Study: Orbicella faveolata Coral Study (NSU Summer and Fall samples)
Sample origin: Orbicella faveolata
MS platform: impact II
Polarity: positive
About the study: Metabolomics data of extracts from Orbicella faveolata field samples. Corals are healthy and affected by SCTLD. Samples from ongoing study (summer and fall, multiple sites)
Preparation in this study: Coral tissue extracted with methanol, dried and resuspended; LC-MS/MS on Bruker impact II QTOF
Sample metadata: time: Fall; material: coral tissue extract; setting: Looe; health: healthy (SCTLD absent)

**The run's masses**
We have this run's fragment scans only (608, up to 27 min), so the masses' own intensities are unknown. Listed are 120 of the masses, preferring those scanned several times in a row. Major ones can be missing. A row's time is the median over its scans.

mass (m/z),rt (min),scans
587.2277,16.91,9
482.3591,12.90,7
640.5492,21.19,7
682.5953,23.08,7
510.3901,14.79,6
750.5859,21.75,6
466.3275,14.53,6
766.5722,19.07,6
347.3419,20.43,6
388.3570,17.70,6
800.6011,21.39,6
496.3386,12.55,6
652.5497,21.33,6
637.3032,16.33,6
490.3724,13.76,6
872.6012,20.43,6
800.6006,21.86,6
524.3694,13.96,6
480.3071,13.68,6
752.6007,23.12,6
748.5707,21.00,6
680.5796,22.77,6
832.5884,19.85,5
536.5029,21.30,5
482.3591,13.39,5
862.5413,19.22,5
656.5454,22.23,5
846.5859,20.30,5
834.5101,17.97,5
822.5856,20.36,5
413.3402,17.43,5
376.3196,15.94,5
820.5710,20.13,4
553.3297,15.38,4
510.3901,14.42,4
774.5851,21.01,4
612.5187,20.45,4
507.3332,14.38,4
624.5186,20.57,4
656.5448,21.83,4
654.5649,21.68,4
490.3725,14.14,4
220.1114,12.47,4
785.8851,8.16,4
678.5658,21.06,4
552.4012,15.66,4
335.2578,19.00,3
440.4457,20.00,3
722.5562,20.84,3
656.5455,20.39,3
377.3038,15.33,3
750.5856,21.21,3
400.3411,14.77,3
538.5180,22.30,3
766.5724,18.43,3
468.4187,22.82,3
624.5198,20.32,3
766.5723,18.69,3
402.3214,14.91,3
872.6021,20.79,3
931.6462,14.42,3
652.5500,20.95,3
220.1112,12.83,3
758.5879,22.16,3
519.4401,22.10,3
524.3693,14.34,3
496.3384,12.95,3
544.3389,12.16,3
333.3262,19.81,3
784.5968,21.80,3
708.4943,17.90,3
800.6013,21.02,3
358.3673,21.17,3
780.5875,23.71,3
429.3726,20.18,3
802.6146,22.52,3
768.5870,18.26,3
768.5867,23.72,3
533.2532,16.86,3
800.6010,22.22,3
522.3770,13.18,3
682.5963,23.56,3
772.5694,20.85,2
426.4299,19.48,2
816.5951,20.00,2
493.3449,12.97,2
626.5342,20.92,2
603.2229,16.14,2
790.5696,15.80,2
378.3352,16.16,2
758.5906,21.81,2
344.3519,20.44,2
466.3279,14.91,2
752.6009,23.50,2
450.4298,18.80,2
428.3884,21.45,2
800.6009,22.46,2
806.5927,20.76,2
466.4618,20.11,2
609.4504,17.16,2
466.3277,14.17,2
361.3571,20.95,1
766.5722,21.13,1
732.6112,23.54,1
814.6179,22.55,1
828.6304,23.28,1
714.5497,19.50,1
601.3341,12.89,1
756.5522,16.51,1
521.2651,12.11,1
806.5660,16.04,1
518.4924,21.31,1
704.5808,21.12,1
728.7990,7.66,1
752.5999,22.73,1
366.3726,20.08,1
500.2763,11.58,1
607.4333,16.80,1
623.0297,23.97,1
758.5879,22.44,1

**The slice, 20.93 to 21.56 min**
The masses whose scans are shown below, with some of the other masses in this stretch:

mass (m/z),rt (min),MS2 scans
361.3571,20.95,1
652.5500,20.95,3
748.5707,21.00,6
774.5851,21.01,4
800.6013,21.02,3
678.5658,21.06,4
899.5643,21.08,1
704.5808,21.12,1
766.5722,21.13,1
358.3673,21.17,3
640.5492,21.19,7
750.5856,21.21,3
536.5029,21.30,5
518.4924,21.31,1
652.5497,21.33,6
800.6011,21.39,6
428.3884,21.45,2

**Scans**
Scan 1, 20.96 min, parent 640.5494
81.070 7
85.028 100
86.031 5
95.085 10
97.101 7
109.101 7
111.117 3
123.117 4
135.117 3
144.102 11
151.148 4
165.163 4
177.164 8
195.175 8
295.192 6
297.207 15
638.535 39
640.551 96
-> Formula only (level 4): ion C38H74NO6+; adduct uncertain.
Peak formulas, by exact mass: 81.070 = C6H9+ | 85.028 = C4H5O2+ | 95.085 = C7H11+ | 97.101 = C7H13+ | 109.101 = C8H13+ | 151.148 = C11H19+ | 177.164 = C13H21+ | 297.207 = C20H27NO+• | 640.551 = C38H74NO6+ precursor

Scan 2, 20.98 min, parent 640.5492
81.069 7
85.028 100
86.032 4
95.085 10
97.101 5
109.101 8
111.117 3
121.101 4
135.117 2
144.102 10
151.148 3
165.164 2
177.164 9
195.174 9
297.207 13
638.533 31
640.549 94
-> Precursor ion composition C38H74NO6+; no structure assigned.
Peak formulas, by exact mass: 81.069 = C6H9+ | 85.028 = C4H5O2+ | 95.085 = C7H11+ | 97.101 = C7H13+ | 109.101 = C8H13+ | 177.164 = C13H21+ | 195.174 = C13H23O+ | 297.207 = C20H27NO+• | 640.549 = C38H74NO6+ precursor

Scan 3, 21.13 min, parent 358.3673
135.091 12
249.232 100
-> Ion formula probably C22H48NO2+. A better scan would help confirm this. Much of the strong signal is not assigned to this ion.

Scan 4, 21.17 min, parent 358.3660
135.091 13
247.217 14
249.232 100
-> Ion formula probably C22H48NO2+. Much of the strong signal is not assigned to this ion.

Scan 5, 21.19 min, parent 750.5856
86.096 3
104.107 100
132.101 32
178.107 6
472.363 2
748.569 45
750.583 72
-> C44H80NO8+; most likely C44H79NO8 as [M+H]+. No structure assigned. (p = 0.84). Likely class: Glycerolipids.
Peak formulas, by exact mass: 104.107 = C5H14NO+ | 132.101 = C6H14NO2+ | 178.107 = C7H16NO4+ | 750.583 = C44H80NO8+ precursor

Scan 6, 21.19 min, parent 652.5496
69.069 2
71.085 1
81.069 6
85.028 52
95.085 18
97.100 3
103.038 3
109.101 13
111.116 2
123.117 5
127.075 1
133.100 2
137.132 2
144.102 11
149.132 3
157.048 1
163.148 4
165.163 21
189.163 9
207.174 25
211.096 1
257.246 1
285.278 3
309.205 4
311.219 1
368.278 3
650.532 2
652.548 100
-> Formula candidates: C39H74NO6+ 0.87. Under C39H74NO6+: assigned ions: 368.278 C21H38NO4+, 309.205 C18H29O4+, 285.278 C18H37O2+, 207.174 C14H23O+, 189.163 C14H21+, 165.163 C12H21+, 163.148 C12H19+, 149.132 C11H17+, 133.100 C10H13+, 123.117 C9H15+, 109.101 C8H13+, 103.038 C4H7O3+, 97.100 C7H13+, 95.085 C7H11+, 85.028 C4H5O2+, 81.069 C6H9+.

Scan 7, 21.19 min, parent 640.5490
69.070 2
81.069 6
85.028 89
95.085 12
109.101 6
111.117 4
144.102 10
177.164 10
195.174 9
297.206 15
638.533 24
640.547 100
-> The ion is best explained as C38H74NO6+.
Peak formulas, by exact mass: 81.069 = C6H9+ | 85.028 = C4H5O2+ | 95.085 = C7H11+ | 109.101 = C8H13+ | 111.117 = C8H15+ | 177.164 = C13H21+ | 195.174 = C13H23O+ | 297.206 = C17H29O4+ | 640.547 = C38H74NO6+ precursor

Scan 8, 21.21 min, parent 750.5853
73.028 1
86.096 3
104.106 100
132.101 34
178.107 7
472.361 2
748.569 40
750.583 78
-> C44H80NO8+; most likely C44H79NO8 as [M+H]+. No structure assigned. (p = 0.84). Likely class: Glycerolipids.
Peak formulas, by exact mass: 104.106 = C5H14NO+ | 132.101 = C6H14NO2+ | 178.107 = C7H16NO4+ | 750.583 = C44H80NO8+ precursor

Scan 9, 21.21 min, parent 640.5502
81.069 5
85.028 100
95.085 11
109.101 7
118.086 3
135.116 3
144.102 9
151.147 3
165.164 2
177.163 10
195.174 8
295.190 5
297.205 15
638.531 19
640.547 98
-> Formula candidates: C38H74NO6+ 0.88. Under C38H74NO6+: fragments: 297.205 C17H29O4+, 295.190 C17H27O4+, 195.174 C13H23O+, 177.163 C13H21+, 109.101 C8H13+, 95.085 C7H11+, 85.028 C4H5O2+, 81.069 C6H9+.

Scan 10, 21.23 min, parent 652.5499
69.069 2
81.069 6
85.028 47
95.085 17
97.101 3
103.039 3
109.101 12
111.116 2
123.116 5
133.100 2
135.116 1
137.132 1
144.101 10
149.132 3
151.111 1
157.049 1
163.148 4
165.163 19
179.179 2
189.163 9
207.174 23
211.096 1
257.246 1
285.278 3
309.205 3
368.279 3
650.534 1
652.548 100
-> Formula candidates: C39H74NO6+ 0.83. Under C39H74NO6+: fragments: 368.279 C21H38NO4+, 309.205 C18H29O4+, 285.278 C18H37O2+, 207.174 C14H23O+, 189.163 C14H21+, 165.163 C12H21+, 163.148 C12H19+, 149.132 C11H17+, 133.100 C10H13+, 123.116 C9H15+, 111.116 C8H15+, 109.101 C8H13+, 103.039 C4H7O3+, 97.101 C7H13+, 95.085 C7H11+, 85.028 C4H5O2+, 81.069 C6H9+.

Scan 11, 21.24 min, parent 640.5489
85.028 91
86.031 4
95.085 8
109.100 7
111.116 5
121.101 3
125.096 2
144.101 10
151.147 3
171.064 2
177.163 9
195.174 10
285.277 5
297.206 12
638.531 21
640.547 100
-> Precursor ion composition C38H74NO6+; no structure assigned.
Peak formulas, by exact mass: 85.028 = C4H5O2+ | 95.085 = C7H11+ | 109.100 = C8H13+ | 111.116 = C8H15+ | 177.163 = C13H21+ | 195.174 = C13H23O+ | 285.277 = C18H37O2+ | 297.206 = C17H29O4+ | 640.547 = C38H74NO6+ precursor

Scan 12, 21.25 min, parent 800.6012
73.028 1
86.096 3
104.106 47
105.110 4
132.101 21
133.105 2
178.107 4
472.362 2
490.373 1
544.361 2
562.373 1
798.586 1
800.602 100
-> Ion formula probably C48H82NO8+.
Peak formulas, by exact mass: 86.096 = C5H12N+ | 104.106 = C5H14NO+ | 132.101 = C6H14NO2+ | 178.107 = C7H16NO4+ | 472.362 = C26H50NO6+ | 544.361 = C32H50NO6+ | 800.602 = C48H82NO8+ precursor

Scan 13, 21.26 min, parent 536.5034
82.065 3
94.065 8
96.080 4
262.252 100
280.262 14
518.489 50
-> C34H66NO3+; most likely C34H65NO3 as [M+H]+. No structure assigned. (p = 0.96).
Peak formulas, by exact mass: 94.065 = C6H8N+ | 262.252 = C18H32N+ | 280.262 = C18H34NO+ | 518.489 = C34H64NO2+

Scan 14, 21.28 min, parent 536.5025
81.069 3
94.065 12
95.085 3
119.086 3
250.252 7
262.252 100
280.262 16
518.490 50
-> C34H66NO3+; most likely C34H65NO3 as [M+H]+. No structure assigned. (p = 0.95).
Peak formulas, by exact mass: 94.065 = C6H8N+ | 250.252 = C17H32N+ | 262.252 = C18H32N+ | 280.262 = C18H34NO+ | 518.490 = C34H64NO2+

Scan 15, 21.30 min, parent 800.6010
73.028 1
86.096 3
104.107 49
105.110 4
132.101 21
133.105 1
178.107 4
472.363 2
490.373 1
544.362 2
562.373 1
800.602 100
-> Ion formula probably C48H82NO8+.
Peak formulas, by exact mass: 86.096 = C5H12N+ | 104.107 = C5H14NO+ | 132.101 = C6H14NO2+ | 178.107 = C7H16NO4+ | 472.363 = C26H50NO6+ | 544.362 = C32H50NO6+ | 800.602 = C48H82NO8+ precursor

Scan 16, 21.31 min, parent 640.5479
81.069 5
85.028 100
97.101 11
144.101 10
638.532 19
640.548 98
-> Ion formula probably C38H74NO6+. (p = 0.55).
Possible structures for C38H73NO6 [M+H]+ (probability): 0.36 CCCCCCCCC=CCCCCCCCC(=O)N(CCCCCCCCCCCCCC)C1OC(CO)C(O)C(O)C1O | 0.64 none of these
Peak formulas, by exact mass: 81.069 = C6H9+ | 85.028 = C4H5O2+ | 97.101 = C7H13+ | 144.101 = C7H14NO2+ | 640.548 = C38H74NO6+ precursor

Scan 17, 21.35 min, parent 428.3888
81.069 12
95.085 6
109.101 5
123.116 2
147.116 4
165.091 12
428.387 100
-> Ion formula probably C29H50NO+. A better scan would help confirm this. (p = 0.74).
Peak formulas, by exact mass: 81.069 = C6H9+ | 95.085 = C7H11+ | 109.101 = C8H13+ | 123.116 = C9H15+ | 147.116 = C11H15+ | 428.387 = C29H50NO+ precursor

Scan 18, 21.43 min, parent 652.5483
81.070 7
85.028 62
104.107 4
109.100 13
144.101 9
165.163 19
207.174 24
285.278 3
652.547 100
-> Precursor ion composition C39H74NO6+; no structure assigned.
Peak formulas, by exact mass: 81.070 = C6H9+ | 85.028 = C4H5O2+ | 109.100 = C8H13+ | 165.163 = C12H21+ | 207.174 = C14H23O+ | 285.278 = C18H37O2+ | 652.547 = C39H74NO6+ precursor

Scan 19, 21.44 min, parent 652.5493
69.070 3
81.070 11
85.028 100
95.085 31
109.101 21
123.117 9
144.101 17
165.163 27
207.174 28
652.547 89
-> Formula only (level 4): ion C39H74NO6+; adduct uncertain.
Peak formulas, by exact mass: 81.070 = C6H9+ | 85.028 = C4H5O2+ | 95.085 = C7H11+ | 109.101 = C8H13+ | 123.117 = C9H15+ | 165.163 = C12H21+ | 207.174 = C14H23O+ | 652.547 = C39H74NO6+ precursor

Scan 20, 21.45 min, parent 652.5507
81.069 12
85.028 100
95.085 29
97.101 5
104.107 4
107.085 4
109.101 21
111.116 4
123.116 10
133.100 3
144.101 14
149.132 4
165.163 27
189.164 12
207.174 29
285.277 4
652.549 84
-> Formula candidates: C39H74NO6+ 0.61. Under C39H74NO6+: assigned product ions: 285.277 C18H37O2+, 207.174 C14H23O+, 189.164 C14H21+, 165.163 C12H21+, 123.116 C9H15+, 111.116 C8H15+, 109.101 C8H13+, 107.085 C8H11+, 97.101 C7H13+, 95.085 C7H11+, 85.028 C4H5O2+, 81.069 C6H9+.

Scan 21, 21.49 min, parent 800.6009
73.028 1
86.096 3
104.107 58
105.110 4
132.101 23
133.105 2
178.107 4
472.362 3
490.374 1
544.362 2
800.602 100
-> Ion formula probably C48H82NO8+.
Peak formulas, by exact mass: 86.096 = C5H12N+ | 104.107 = C5H14NO+ | 132.101 = C6H14NO2+ | 178.107 = C7H16NO4+ | 472.362 = C26H50NO6+ | 800.602 = C48H82NO8+ precursor

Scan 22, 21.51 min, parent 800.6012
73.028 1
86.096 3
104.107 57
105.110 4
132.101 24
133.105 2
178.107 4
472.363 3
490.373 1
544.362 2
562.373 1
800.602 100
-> Ion formula probably C48H82NO8+.
Peak formulas, by exact mass: 86.096 = C5H12N+ | 104.107 = C5H14NO+ | 132.101 = C6H14NO2+ | 178.107 = C7H16NO4+ | 472.363 = C26H50NO6+ | 544.362 = C32H50NO6+ | 800.602 = C48H82NO8+ precursor

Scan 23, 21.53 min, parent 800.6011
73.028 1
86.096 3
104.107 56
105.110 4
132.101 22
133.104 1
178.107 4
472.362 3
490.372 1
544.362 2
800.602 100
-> Ion formula probably C48H82NO8+.
Peak formulas, by exact mass: 86.096 = C5H12N+ | 104.107 = C5H14NO+ | 132.101 = C6H14NO2+ | 178.107 = C7H16NO4+ | 472.362 = C26H50NO6+ | 800.602 = C48H82NO8+ precursor

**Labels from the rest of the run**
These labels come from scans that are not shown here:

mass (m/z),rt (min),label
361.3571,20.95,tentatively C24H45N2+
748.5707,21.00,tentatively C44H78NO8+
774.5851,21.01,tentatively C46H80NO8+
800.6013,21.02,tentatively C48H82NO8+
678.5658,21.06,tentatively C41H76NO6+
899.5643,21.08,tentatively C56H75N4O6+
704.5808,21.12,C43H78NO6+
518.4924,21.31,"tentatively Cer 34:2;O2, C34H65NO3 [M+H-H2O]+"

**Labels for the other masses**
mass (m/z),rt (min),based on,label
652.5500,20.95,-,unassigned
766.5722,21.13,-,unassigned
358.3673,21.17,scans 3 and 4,tentatively C22H48NO2+ (the spectrum may be mixed)
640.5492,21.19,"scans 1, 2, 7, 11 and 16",C38H74NO6+
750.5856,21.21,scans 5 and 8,probably C44H79NO8 [M+H]+
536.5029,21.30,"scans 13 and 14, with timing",probably [M+H]+ of the molecule that gives 518.4924 (tentatively Cer 34:2;O2)
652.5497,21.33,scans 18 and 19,C39H74NO6+
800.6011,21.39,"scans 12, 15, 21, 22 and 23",tentatively C48H82NO8+
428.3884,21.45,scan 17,tentatively C29H50NO+

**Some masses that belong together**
- At 21.31 min, 2 masses probably come from one molecule, tentatively Cer 34:2;O2 (C34H65NO3): 518.4924 [M+H-H2O]+ and 536.5029 [M+H]+.